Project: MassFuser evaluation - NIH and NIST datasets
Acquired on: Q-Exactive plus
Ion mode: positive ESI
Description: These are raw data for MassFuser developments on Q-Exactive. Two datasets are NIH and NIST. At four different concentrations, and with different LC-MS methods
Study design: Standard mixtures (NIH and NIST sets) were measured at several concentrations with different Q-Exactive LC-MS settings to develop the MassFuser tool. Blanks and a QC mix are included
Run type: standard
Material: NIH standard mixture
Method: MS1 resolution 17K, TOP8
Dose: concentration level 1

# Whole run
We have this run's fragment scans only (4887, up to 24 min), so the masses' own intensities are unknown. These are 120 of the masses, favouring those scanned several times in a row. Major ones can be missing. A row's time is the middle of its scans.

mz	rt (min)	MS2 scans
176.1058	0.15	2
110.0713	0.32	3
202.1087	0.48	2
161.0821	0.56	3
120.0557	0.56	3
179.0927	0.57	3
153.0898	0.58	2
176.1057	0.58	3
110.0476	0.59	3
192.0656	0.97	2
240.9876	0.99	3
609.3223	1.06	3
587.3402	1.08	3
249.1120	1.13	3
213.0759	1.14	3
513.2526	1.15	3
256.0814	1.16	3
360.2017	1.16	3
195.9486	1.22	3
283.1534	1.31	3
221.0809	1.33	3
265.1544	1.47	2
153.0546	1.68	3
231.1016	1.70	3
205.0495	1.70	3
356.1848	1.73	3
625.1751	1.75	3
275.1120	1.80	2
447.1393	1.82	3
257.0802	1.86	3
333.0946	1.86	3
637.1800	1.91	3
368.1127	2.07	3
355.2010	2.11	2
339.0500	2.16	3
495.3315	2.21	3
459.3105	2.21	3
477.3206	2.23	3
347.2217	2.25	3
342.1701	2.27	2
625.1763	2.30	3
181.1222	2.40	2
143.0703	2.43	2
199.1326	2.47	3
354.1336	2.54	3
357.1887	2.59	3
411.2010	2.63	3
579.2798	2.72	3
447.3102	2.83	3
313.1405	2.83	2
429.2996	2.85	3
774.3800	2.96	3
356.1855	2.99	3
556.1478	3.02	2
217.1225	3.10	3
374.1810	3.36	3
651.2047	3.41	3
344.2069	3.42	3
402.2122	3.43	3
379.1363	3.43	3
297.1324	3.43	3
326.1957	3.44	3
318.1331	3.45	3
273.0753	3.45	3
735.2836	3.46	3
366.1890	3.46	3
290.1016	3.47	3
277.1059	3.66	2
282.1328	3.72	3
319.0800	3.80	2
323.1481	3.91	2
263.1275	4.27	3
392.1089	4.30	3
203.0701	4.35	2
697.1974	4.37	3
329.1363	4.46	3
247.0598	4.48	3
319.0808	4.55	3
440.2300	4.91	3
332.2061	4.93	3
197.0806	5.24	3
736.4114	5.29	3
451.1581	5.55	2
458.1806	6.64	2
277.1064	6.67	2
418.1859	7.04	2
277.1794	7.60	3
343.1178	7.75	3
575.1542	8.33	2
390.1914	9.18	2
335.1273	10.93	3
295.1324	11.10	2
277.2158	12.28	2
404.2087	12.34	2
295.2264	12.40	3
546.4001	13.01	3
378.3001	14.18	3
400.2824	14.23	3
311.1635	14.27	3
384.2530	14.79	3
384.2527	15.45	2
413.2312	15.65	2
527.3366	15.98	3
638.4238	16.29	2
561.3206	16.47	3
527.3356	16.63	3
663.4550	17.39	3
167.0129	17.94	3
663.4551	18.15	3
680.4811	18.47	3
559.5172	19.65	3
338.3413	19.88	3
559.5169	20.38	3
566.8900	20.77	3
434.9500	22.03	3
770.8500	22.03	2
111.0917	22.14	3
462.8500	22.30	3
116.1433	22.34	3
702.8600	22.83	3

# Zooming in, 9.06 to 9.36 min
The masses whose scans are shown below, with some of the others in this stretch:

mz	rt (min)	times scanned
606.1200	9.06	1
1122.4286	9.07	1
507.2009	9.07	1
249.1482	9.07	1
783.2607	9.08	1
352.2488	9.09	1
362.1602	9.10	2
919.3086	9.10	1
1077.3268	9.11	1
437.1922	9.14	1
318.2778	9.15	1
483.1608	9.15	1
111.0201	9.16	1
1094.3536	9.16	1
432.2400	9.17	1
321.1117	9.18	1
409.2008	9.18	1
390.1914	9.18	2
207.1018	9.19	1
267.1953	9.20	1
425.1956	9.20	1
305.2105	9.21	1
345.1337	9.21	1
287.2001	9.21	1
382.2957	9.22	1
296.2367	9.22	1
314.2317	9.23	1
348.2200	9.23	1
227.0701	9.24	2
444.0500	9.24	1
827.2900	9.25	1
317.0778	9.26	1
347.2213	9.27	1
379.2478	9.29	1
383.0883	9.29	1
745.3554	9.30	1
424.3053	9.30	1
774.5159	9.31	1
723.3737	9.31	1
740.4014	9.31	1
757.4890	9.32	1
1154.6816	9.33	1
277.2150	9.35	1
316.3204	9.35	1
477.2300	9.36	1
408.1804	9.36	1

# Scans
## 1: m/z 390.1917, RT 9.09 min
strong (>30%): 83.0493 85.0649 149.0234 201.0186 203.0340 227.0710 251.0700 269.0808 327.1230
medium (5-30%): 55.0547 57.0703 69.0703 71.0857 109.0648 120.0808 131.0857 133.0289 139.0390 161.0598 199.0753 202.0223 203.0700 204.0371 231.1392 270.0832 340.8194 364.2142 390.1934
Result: Likely formula C21H24O6 ([M+NH4]+, ion C21H28NO6+). (p = 0.89).
Peaks: 55.0547 C4H7+; 57.0703 C4H9+; 69.0703 C5H9+; 71.0857 C5H11+; 83.0493 C5H7O+; 85.0649 C5H9O+; 109.0648 C7H9O+; 131.0857 C10H11+; 133.0289 C8H5O2+; 139.0390 C7H7O3+; 149.0234 C8H5O3+; 161.0598 C10H9O2+; 199.0753 C13H11O2+ loss of C8H17NO4; 203.0340 C11H7O4+ loss of C10H21NO2; 203.0700 C12H11O3+ loss of C9H17NO3; 227.0710 C14H11O3+ loss of C7H17NO3; 231.1392 C15H19O2+ loss of C6H9NO4; 327.1230 C19H19O5+; 390.1934 C21H28NO6+ precursor

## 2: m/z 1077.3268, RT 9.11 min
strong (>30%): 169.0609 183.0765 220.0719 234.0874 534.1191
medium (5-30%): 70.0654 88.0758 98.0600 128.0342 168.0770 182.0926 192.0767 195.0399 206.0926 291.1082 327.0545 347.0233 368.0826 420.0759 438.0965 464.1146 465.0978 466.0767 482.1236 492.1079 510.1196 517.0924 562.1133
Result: Formula C48H48N14O14S, ion [M+H]+. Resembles Berninamycin C (C=C1N=C(O)c2nc(oc2C)C(=C)N=C(O)C(C(C)(C)O)N=C(O)C(=C)N=C(O)c2nc(oc2C)C(=CC)N=C(O)C(C(C)O)N=C(O)c2csc(n2)-c2ccc(C(=O)NC(=C)C(=N)O)nc2-c2coc(n2)C(=C)N=C1O) but not peak for peak; possibly an isomer. Belongs to Organic acids and derivatives / Carboxylic acids and derivatives.
Peaks: 88.0758 C4H10NO+; 98.0600 C5H8NO+; 128.0342 C5H6NO3+; 169.0609 C7H9N2O3+

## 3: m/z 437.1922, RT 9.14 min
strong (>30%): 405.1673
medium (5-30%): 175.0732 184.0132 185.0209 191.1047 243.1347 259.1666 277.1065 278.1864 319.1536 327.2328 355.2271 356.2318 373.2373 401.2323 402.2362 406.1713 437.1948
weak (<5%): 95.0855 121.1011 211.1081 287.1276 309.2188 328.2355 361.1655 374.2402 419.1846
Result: Likely formula C24H30O6 ([M+Na]+, ion C24H30NaO6+). (p = 0.96).
Peaks: 175.0732 C9H12NaO2+; 184.0132 C9H5NaO3+•; 185.0209 C9H6NaO3+; 191.1047 C10H16NaO2+; 243.1347 C14H20NaO2+ loss of C10H10O4; 259.1666 C15H24NaO2+ loss of C9H6O4; 277.1065 C15H17O5+ loss of C9H13NaO; 319.1536 C18H23O5+ loss of C6H7NaO; 361.1655 C20H25O6+ loss of C4H5Na; 405.1673 C23H26NaO5+ loss of CH4O; 419.1846 C24H28NaO5+ loss of H2O; 437.1948 C24H30NaO6+ precursor

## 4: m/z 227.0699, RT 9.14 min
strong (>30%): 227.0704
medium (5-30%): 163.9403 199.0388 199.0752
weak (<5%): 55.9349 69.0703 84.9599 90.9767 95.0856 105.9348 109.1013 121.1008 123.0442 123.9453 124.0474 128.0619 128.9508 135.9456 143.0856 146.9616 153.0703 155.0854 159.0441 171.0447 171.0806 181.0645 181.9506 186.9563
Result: Best ion formula, uncertain: C14H11O3+. (p = 0.62).
Peaks: 123.0442 C7H7O2+ loss of C7H4O; 128.0619 C10H8+•; 143.0856 C11H11+ loss of C3O3; 153.0703 C12H9+ loss of C2H2O3; 155.0854 C12H11+ loss of C2O3; 159.0441 C10H7O2+ loss of C4H4O; 171.0447 C11H7O2+ loss of C3H4O; 171.0806 C12H11O+ loss of C2O2; 181.0645 C13H9O+ loss of CH2O2; 199.0388 C12H7O3+ loss of C2H4; 199.0752 C13H11O2+ loss of CO; 227.0704 C14H11O3+ precursor

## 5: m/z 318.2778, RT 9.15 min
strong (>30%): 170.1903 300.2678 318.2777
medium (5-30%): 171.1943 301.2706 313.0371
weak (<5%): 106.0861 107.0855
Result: Level 4: C21H36NO+.
Peaks: 170.1903 C11H24N+ loss of C10H12O; 300.2678 C21H34N+ loss of H2O; 318.2777 C21H36NO+ precursor

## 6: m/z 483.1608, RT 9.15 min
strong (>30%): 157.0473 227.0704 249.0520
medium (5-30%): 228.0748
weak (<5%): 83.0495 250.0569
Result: Likely formula C24H28O9 ([M+Na]+, ion C24H28NaO9+). (p = 0.99).
Peaks: 157.0473 C5H10NaO4+; 227.0704 C14H11O3+; 249.0520 C14H10NaO3+

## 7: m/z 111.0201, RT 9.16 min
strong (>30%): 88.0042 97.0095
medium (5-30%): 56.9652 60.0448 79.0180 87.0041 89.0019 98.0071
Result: No formula scored well. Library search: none.

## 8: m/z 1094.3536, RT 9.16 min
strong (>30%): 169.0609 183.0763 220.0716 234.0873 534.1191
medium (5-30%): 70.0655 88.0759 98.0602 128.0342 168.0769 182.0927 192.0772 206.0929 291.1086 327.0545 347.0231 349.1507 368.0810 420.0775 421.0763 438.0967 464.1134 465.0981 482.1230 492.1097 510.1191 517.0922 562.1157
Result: Appears at about the same time as scan 2, and the two masses fit one molecule, C48H48N14O14S, as [M+H]+ there and [M+NH4]+ here. C48H48N14O14S, [M+NH4]+: Berninamycin C or an isomer (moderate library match). C=C1N=C(O)c2nc(oc2C)C(=C)N=C(O)C(C(C)(C)O)N=C(O)C(=C)N=C(O)c2nc(oc2C)C(=CC)N=C(O)C(C(C)O)N=C(O)c2csc(n2)-c2ccc(C(=O)NC(=C)C(=N)O)nc2-c2coc(n2)C(=C)N=C1O.
Peaks: 88.0759 C4H10NO+; 98.0602 C5H8NO+; 128.0342 C5H6NO3+; 169.0609 C7H9N2O3+

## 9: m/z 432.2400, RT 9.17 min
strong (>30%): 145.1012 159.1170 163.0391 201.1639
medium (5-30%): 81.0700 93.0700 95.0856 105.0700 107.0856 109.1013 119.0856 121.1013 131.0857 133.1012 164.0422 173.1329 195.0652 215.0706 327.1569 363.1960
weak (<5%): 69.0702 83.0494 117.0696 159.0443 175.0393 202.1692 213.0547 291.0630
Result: Likely formula C24H30O6 ([M+NH4]+, ion C24H34NO6+). (p = 0.99).
Peaks: 69.0702 C5H9+; 81.0700 C6H9+; 83.0494 C5H7O+; 93.0700 C7H9+; 95.0856 C7H11+; 105.0700 C8H9+; 107.0856 C8H11+; 109.1013 C8H13+; 117.0696 C9H9+; 119.0856 C9H11+; 121.1013 C9H13+; 131.0857 C10H11+; 133.1012 C10H13+; 145.1012 C11H13+; 159.1170 C12H15+; 163.0391 C9H7O3+; 173.1329 C13H17+; 175.0393 C10H7O3+; 195.0652 C10H11O4+; 201.1639 C15H21+; 213.0547 C13H9O3+; 215.0706 C13H11O3+

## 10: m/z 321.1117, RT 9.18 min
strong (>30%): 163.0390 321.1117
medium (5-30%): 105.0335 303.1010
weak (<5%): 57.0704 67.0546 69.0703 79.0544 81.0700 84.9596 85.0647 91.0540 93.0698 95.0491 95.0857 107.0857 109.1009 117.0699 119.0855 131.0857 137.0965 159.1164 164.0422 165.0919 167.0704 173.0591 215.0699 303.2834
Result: Composition C20H17O4+; not identified further. (p = 0.99).
Peaks: 57.0704 C4H9+; 67.0546 C5H7+; 69.0703 C5H9+; 79.0544 C6H7+; 81.0700 C6H9+; 85.0647 C5H9O+; 91.0540 C7H7+; 93.0698 C7H9+; 95.0491 C6H7O+; 105.0335 C7H5O+; 107.0857 C8H11+; 117.0699 C9H9+; 119.0855 C9H11+; 131.0857 C10H11+ loss of C10H6O4; 163.0390 C9H7O3+ loss of C11H10O; 167.0704 C9H11O3+ loss of C11H6O; 173.0591 C11H9O2+ loss of C9H8O2; 215.0699 C13H11O3+ loss of C7H6O; 303.1010 C20H15O3+ loss of H2O; 321.1117 C20H17O4+ precursor

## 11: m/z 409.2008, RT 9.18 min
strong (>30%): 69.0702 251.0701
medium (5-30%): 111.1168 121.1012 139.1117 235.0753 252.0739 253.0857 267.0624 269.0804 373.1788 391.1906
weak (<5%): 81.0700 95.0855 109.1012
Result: Composition C25H29O5+; not identified further. (p = 0.99). Likely class: Stilbenes.
Peaks: 69.0702 C5H9+; 95.0855 C7H11+; 109.1012 C8H13+; 111.1168 C8H15+; 121.1012 C9H13+; 139.1117 C9H15O+; 235.0753 C16H11O2+ loss of C9H18O3; 251.0701 C16H11O3+ loss of C9H18O2; 253.0857 C16H13O3+ loss of C9H16O2; 269.0804 C16H13O4+ loss of C9H16O; 373.1788 C25H25O3+ loss of 2 H2O; 391.1906 C25H27O4+ loss of H2O

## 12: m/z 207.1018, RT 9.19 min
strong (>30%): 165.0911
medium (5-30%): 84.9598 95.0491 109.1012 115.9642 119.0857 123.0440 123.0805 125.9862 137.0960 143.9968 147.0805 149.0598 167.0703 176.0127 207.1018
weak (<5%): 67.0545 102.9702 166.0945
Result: Composition C12H15O3+; not identified further. (p = 0.98).
Peaks: 67.0545 C5H7+ loss of C7H8O3; 95.0491 C6H7O+ loss of C6H8O2; 109.1012 C8H13+ loss of C4H2O3; 119.0857 C9H11+ loss of C3H4O3; 123.0440 C7H7O2+ loss of C5H8O; 123.0805 C8H11O+ loss of C4H4O2; 137.0960 C9H13O+ loss of C3H2O2; 147.0805 C10H11O+ loss of C2H4O2; 149.0598 C9H9O2+ loss of C3H6O; 165.0911 C10H13O2+ loss of C2H2O; 167.0703 C9H11O3+ loss of C3H4; 207.1018 C12H15O3+ precursor

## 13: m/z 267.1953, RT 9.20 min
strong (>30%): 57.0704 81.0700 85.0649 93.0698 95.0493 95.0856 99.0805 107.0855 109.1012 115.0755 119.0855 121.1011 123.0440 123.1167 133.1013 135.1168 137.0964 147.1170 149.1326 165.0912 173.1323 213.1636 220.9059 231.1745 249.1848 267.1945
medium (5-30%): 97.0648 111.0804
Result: Composition C16H27O3+; not identified further. (p = 0.99).
Peaks: 57.0704 C4H9+; 81.0700 C6H9+ loss of C10H18O3; 85.0649 C5H9O+ loss of C11H18O2; 93.0698 C7H9+ loss of C9H18O3; 95.0493 C6H7O+ loss of C10H20O2; 95.0856 C7H11+ loss of C9H16O3; 97.0648 C6H9O+ loss of C10H18O2; 99.0805 C6H11O+ loss of C10H16O2; 107.0855 C8H11+ loss of C8H16O3; 109.1012 C8H13+ loss of C8H14O3; 111.0804 C7H11O+ loss of C9H16O2; 115.0755 C6H11O2+ loss of C10H16O; 119.0855 C9H11+ loss of C7H16O3; 121.1011 C9H13+ loss of C7H14O3; 123.0440 C7H7O2+ loss of C9H20O; 123.1167 C9H15+ loss of C7H12O3; 133.1013 C10H13+ loss of C6H14O3; 135.1168 C10H15+ loss of C6H12O3; 137.0964 C9H13O+ loss of C7H14O2; 147.1170 C11H15+ loss of C5H12O3; 149.1326 C11H17+ loss of C5H10O3; 165.0912 C10H13O2+ loss of C6H14O; 173.1323 C13H17+; 213.1636 C16H21+ loss of 3 H2O; 231.1745 C16H23O+ loss of 2 H2O; 249.1848 C16H25O2+ loss of H2O; 267.1945 C16H27O3+ precursor

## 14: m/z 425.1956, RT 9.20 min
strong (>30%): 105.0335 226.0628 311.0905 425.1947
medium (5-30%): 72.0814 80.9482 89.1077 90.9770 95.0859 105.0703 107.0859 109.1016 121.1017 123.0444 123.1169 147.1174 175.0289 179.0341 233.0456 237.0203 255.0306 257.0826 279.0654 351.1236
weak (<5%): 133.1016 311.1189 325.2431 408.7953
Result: Best ion formula, uncertain: C25H29O6+. (p = 0.76).
Peaks: 95.0859 C7H11+; 105.0335 C7H5O+; 105.0703 C8H9+; 107.0859 C8H11+; 109.1016 C8H13+; 121.1017 C9H13+; 123.0444 C7H7O2+; 123.1169 C9H15+; 133.1016 C10H13+; 147.1174 C11H15+; 179.0341 C9H7O4+; 226.0628 C14H10O3+•; 233.0456 C12H9O5+ loss of C13H20O; 279.0654 C17H11O4+ loss of C8H18O2; 311.0905 C18H15O5+ loss of C7H14O; 351.1236 C21H19O5+ loss of C4H10O; 425.1947 C25H29O6+ precursor

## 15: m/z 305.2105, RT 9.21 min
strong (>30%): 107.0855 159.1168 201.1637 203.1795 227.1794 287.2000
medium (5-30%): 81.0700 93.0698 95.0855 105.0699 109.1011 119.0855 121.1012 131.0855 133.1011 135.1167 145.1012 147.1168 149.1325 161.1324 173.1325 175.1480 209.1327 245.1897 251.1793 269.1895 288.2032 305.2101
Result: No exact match. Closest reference: 4-hydroxy-6-[2-(2-methyl-1,2,4a,5,6,7,8,8a-octahydronaphthalen-1-yl)ethyl]oxan-2-one, CC1C=CC2CCCCC2C1CCC1CC(O)CC(=O)O1 ([M+H]+ 293.2111), shifted by +12.0000 (+C). That gives C19H28O3 ([M+H]+). The link is tentative.
Peaks: 81.0700 C6H9+; 93.0698 C7H9+; 95.0855 C7H11+; 105.0699 C8H9+; 107.0855 C8H11+ loss of C11H18O3; 109.1011 C8H13+ loss of C11H16O3; 119.0855 C9H11+ loss of C10H18O3; 121.1012 C9H13+ loss of C10H16O3; 131.0855 C10H11+ loss of C9H18O3; 133.1011 C10H13+ loss of C9H16O3; 135.1167 C10H15+ loss of C9H14O3; 145.1012 C11H13+ loss of C8H16O3; 147.1168 C11H15+ loss of C8H14O3; 149.1325 C11H17+ loss of C8H12O3; 159.1168 C12H15+ loss of C7H14O3; 161.1324 C12H17+ loss of C7H12O3; 173.1325 C13H17+ loss of C6H12O3; 175.1480 C13H19+ loss of C6H10O3; 201.1637 C15H21+ loss of C4H8O3; 227.1794 C17H23+ loss of C2H6O3; 245.1897 C17H25O+ loss of C2H4O2; 251.1793 C19H23+ loss of 3 H2O; 269.1895 C19H25O+ loss of 2 H2O; 287.2000 C19H27O2+ loss of H2O; 305.2101 C19H29O3+ precursor

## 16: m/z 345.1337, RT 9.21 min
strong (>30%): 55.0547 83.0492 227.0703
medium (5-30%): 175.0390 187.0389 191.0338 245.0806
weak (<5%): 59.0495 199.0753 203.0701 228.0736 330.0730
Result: Likely formula C19H20O6 ([M+H]+, ion C19H21O6+). (p = 0.99). Likely class: Coumarins and derivatives.
Structure candidates for C19H20O6 [M+H]+, most likely first: Isolaserpitin, CC=C(C)C(=O)OC1C(O)c2c(ccc3ccc(=O)oc23)OC1(C)C, p=0.24; Lasepitin, CC=C(C)C(=O)OC1c2c(ccc3ccc(=O)oc23)OC(C)(C)C1O, p=0.06; CC=C(C)C(=O)OC1c2c(ccc3ccc(=O)oc23)OC1C(C)(C)O, p=0.06; CC(C)=CC(=O)OC1C(O)c2c(ccc3ccc(=O)oc23)OC1(C)C, p=0.04; not listed, p=0.60
Peaks: 55.0547 C4H7+; 83.0492 C5H7O+; 175.0390 C10H7O3+ loss of C9H14O3; 187.0389 C11H7O3+ loss of C8H14O3; 191.0338 C10H7O4+ loss of C9H14O2; 227.0703 C14H11O3+ loss of C5H10O3; 245.0806 C14H13O4+ loss of C5H8O2

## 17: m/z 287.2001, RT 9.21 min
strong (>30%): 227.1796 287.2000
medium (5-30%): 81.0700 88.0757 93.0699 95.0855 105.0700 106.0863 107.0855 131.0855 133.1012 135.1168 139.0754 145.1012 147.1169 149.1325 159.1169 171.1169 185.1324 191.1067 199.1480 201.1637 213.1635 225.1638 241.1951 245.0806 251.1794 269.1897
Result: Comes out with scan 15, and the two masses fit one molecule, C19H28O3, as [M+H]+ there and [M+H-H2O]+ here. So this ion is probably C19H27O2+.
Peaks: 81.0700 C6H9+; 93.0699 C7H9+ loss of C12H18O2; 95.0855 C7H11+ loss of C12H16O2; 105.0700 C8H9+ loss of C11H18O2; 107.0855 C8H11+ loss of C11H16O2; 131.0855 C10H11+ loss of C9H16O2; 133.1012 C10H13+ loss of C9H14O2; 135.1168 C10H15+ loss of C9H12O2; 139.0754 C8H11O2+ loss of C11H16; 145.1012 C11H13+ loss of C8H14O2; 147.1169 C11H15+ loss of C8H12O2; 149.1325 C11H17+ loss of C8H10O2; 159.1169 C12H15+ loss of C7H12O2; 171.1169 C13H15+ loss of C6H12O2; 185.1324 C14H17+ loss of C5H10O2; 191.1067 C12H15O2+ loss of C7H12; 199.1480 C15H19+ loss of C4H8O2; 201.1637 C15H21+ loss of C4H6O2; 213.1635 C16H21+ loss of C3H6O2; 225.1638 C17H21+ loss of C2H6O2; 227.1796 C17H23+ loss of C2H4O2; 241.1951 C18H25+ loss of CH2O2; 251.1794 C19H23+ loss of 2 H2O; 269.1897 C19H25O+ loss of H2O; 287.2000 C19H27O2+ precursor

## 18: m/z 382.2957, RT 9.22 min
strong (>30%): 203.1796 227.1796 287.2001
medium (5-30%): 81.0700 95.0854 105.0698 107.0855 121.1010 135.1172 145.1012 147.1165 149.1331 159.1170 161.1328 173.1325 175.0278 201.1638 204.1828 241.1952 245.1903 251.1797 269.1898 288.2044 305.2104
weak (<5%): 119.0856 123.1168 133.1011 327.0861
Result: Best ion formula, uncertain: C22H40NO4+. (p = 0.86).
Peaks: 81.0700 C6H9+; 95.0854 C7H11+; 105.0698 C8H9+; 107.0855 C8H11+; 119.0856 C9H11+; 121.1010 C9H13+; 123.1168 C9H15+; 133.1011 C10H13+; 135.1172 C10H15+; 145.1012 C11H13+; 147.1165 C11H15+; 149.1331 C11H17+; 159.1170 C12H15+; 161.1328 C12H17+; 173.1325 C13H17+; 201.1638 C15H21+; 203.1796 C15H23+ loss of C7H17NO4; 251.1797 C19H23+; 269.1898 C19H25O+; 287.2001 C19H27O2+; 305.2104 C19H29O3+

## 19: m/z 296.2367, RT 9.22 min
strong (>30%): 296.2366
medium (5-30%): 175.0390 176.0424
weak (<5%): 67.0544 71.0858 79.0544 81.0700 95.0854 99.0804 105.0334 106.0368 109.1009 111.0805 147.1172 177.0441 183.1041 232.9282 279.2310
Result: Low-mass fragments fit 95.0854 C7H11+, 81.0700 C6H9+, 79.0544 C6H7+, 71.0858 C5H11+. No formula scored well. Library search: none.

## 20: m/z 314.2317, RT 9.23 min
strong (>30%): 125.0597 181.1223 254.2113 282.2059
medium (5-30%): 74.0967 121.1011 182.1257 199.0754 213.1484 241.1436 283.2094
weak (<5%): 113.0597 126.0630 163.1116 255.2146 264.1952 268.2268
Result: Formula only (level 4): ion C17H32NO4+; adduct uncertain.
Peaks: 74.0967 C4H12N+; 113.0597 C6H9O2+; 121.1011 C9H13+ loss of C8H19NO4; 125.0597 C7H9O2+ loss of C10H23NO2; 163.1116 C11H15O+; 181.1223 C11H17O2+ loss of C6H15NO2; 213.1484 C12H21O3+ loss of C5H11NO; 241.1436 C13H21O4+ loss of C4H11N; 254.2113 C15H28NO2+ loss of C2H4O2; 282.2059 C16H28NO3+ loss of CH4O

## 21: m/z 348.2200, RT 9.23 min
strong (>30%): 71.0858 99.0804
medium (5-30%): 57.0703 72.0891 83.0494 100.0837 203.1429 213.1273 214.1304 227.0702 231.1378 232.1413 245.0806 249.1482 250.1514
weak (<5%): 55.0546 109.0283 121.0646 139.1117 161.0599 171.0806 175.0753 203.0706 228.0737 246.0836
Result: Best ion formula, uncertain: C17H34NO4S+. (p = 0.52).
Peaks: 55.0546 C4H7+; 57.0703 C4H9+; 71.0858 C5H11+; 83.0494 C5H7O+; 99.0804 C6H11O+; 109.0283 C6H5O2+; 121.0646 C8H9O+; 175.0753 C11H11O2+; 203.1429 C14H19O+

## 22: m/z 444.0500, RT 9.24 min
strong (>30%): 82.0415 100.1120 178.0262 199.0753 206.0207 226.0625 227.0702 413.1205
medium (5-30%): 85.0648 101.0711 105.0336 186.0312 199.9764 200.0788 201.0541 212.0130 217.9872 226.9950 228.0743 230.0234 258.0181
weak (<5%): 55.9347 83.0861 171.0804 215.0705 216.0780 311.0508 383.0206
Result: Low-mass fragments fit 101.0711 C4H9N2O+, 100.1120 C6H14N+. Tentative formulas, best first: C19H14N3O8S+ 0.20. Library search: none.

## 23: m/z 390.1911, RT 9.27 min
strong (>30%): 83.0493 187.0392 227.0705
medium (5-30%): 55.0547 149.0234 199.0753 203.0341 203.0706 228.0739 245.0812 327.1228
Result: Likely formula C21H24O6 ([M+NH4]+, ion C21H28NO6+). (p = 0.99). Likely class: Coumarins and derivatives.
Structure candidates for C21H24O6 [M+NH4]+, most likely first: CC=C(C)C(=O)OC1C(OCC)c2c(ccc3ccc(=O)oc23)OC1(C)C, p=0.36; CCOC1c2c(ccc3ccc(=O)oc23)OC(C)(C)C1OC(=O)C=C(C)C (in silico), p=0.03; not listed, p=0.61
Peaks: 55.0547 C4H7+; 83.0493 C5H7O+; 149.0234 C8H5O3+; 187.0392 C11H7O3+; 199.0753 C13H11O2+ loss of C8H17NO4; 203.0341 C11H7O4+ loss of C10H21NO2; 203.0706 C12H11O3+ loss of C9H17NO3; 227.0705 C14H11O3+ loss of C7H17NO3; 245.0812 C14H13O4+ loss of C7H15NO2; 327.1228 C19H19O5+

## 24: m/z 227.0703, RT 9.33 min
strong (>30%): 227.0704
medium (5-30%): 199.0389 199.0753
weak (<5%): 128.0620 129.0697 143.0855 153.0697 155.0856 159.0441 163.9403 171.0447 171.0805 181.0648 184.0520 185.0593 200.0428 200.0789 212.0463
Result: Composition C14H11O3+; not identified further. (p = 1.00). Likely class: Coumarins and derivatives.
Peaks: 128.0620 C10H8+•; 129.0697 C10H9+ loss of C4H2O3; 143.0855 C11H11+ loss of C3O3; 153.0697 C12H9+ loss of C2H2O3; 155.0856 C12H11+ loss of C2O3; 159.0441 C10H7O2+ loss of C4H4O; 171.0447 C11H7O2+ loss of C3H4O; 171.0805 C12H11O+ loss of C2O2; 181.0648 C13H9O+ loss of CH2O2; 184.0520 C12H8O2+•; 185.0593 C12H9O2+ loss of C2H2O; 199.0389 C12H7O3+ loss of C2H4; 199.0753 C13H11O2+ loss of CO; 227.0704 C14H11O3+ precursor

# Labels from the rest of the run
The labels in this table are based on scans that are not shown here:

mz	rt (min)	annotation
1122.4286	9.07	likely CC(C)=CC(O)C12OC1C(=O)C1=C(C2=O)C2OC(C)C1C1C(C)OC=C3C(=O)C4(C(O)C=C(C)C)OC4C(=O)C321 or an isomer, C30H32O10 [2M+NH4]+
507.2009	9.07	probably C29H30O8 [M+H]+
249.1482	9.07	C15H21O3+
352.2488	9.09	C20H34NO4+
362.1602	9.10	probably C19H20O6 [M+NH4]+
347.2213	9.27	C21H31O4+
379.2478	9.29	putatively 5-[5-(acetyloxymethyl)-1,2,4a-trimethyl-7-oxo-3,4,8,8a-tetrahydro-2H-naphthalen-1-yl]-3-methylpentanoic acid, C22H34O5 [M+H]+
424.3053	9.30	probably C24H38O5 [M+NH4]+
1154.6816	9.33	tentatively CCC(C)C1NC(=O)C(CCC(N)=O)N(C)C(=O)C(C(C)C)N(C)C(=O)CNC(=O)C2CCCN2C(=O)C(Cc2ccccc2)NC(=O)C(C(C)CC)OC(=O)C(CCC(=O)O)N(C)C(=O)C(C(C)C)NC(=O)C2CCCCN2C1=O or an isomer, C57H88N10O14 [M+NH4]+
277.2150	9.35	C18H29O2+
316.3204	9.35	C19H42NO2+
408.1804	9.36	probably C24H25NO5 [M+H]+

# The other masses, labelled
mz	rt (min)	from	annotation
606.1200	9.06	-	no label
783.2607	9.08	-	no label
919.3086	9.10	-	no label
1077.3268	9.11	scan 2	tentatively Berninamycin C or an isomer, C48H48N14O14S [M+H]+
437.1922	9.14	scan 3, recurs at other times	probably C24H30O6 [M+Na]+ (perhaps background, or a peak's tail)
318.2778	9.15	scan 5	C21H36NO+
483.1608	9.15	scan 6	probably C24H28O9 [M+Na]+
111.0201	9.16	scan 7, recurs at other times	no label (perhaps background, or a peak's tail)
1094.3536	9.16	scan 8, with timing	probably [M+NH4]+ of the molecule that gives 1077.3268 (tentatively Berninamycin C or an isomer)
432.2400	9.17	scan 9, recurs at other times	probably C24H30O6 [M+NH4]+ (perhaps background, or a peak's tail)
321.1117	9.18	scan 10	C20H17O4+
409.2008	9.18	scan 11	C25H29O5+
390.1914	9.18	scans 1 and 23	probably C21H24O6 [M+NH4]+
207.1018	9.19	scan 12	C12H15O3+
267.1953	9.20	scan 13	C16H27O3+
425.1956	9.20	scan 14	tentatively C25H29O6+
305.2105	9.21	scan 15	probably C19H28O3 [M+H]+
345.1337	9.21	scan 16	probably C19H20O6 [M+H]+
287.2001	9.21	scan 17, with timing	probably [M+H-H2O]+ of the molecule that gives 305.2105 (C19H28O3)
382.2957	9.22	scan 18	tentatively C22H40NO4+
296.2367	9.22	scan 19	no label
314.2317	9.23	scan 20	C17H32NO4+
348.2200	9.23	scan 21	tentatively C17H34NO4S+
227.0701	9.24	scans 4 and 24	tentatively C14H11O3+
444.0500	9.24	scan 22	no label
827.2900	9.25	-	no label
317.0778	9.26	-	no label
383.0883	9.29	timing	probably [M+K]+ of the molecule that gives 345.1337 (C19H20O6)
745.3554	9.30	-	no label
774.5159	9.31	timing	probably [2M+NH4]+ of the molecule that gives 379.2478 (C22H34O5)
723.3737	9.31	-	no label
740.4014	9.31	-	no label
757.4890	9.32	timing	probably [2M+H]+ of the molecule that gives 379.2478 (C22H34O5)
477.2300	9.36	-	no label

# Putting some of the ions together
- At 9.11 min, 2 masses probably come from one molecule, tentatively Berninamycin C or an isomer (C48H48N14O14S): 1077.3268 [M+H]+ and 1094.3536 [M+NH4]+.
- At 9.21 min, 2 masses probably come from one molecule, C19H28O3: 305.2105 [M+H]+ and 287.2001 [M+H-H2O]+.
- At 9.21 min, 2 masses probably come from one molecule, C19H20O6: 345.1337 [M+H]+ and 383.0883 [M+K]+.
- At 9.29 min, 3 masses probably come from one molecule, putatively 5-[5-(acetyloxymethyl)-1,2,4a-trimethyl-7-oxo-3,4,8,8a-tetrahydro-2H-naphthalen-1-yl]-3-methylpentanoic acid (C22H34O5): 379.2478 [M+H]+, 757.4890 [2M+H]+ and 774.5159 [2M+NH4]+.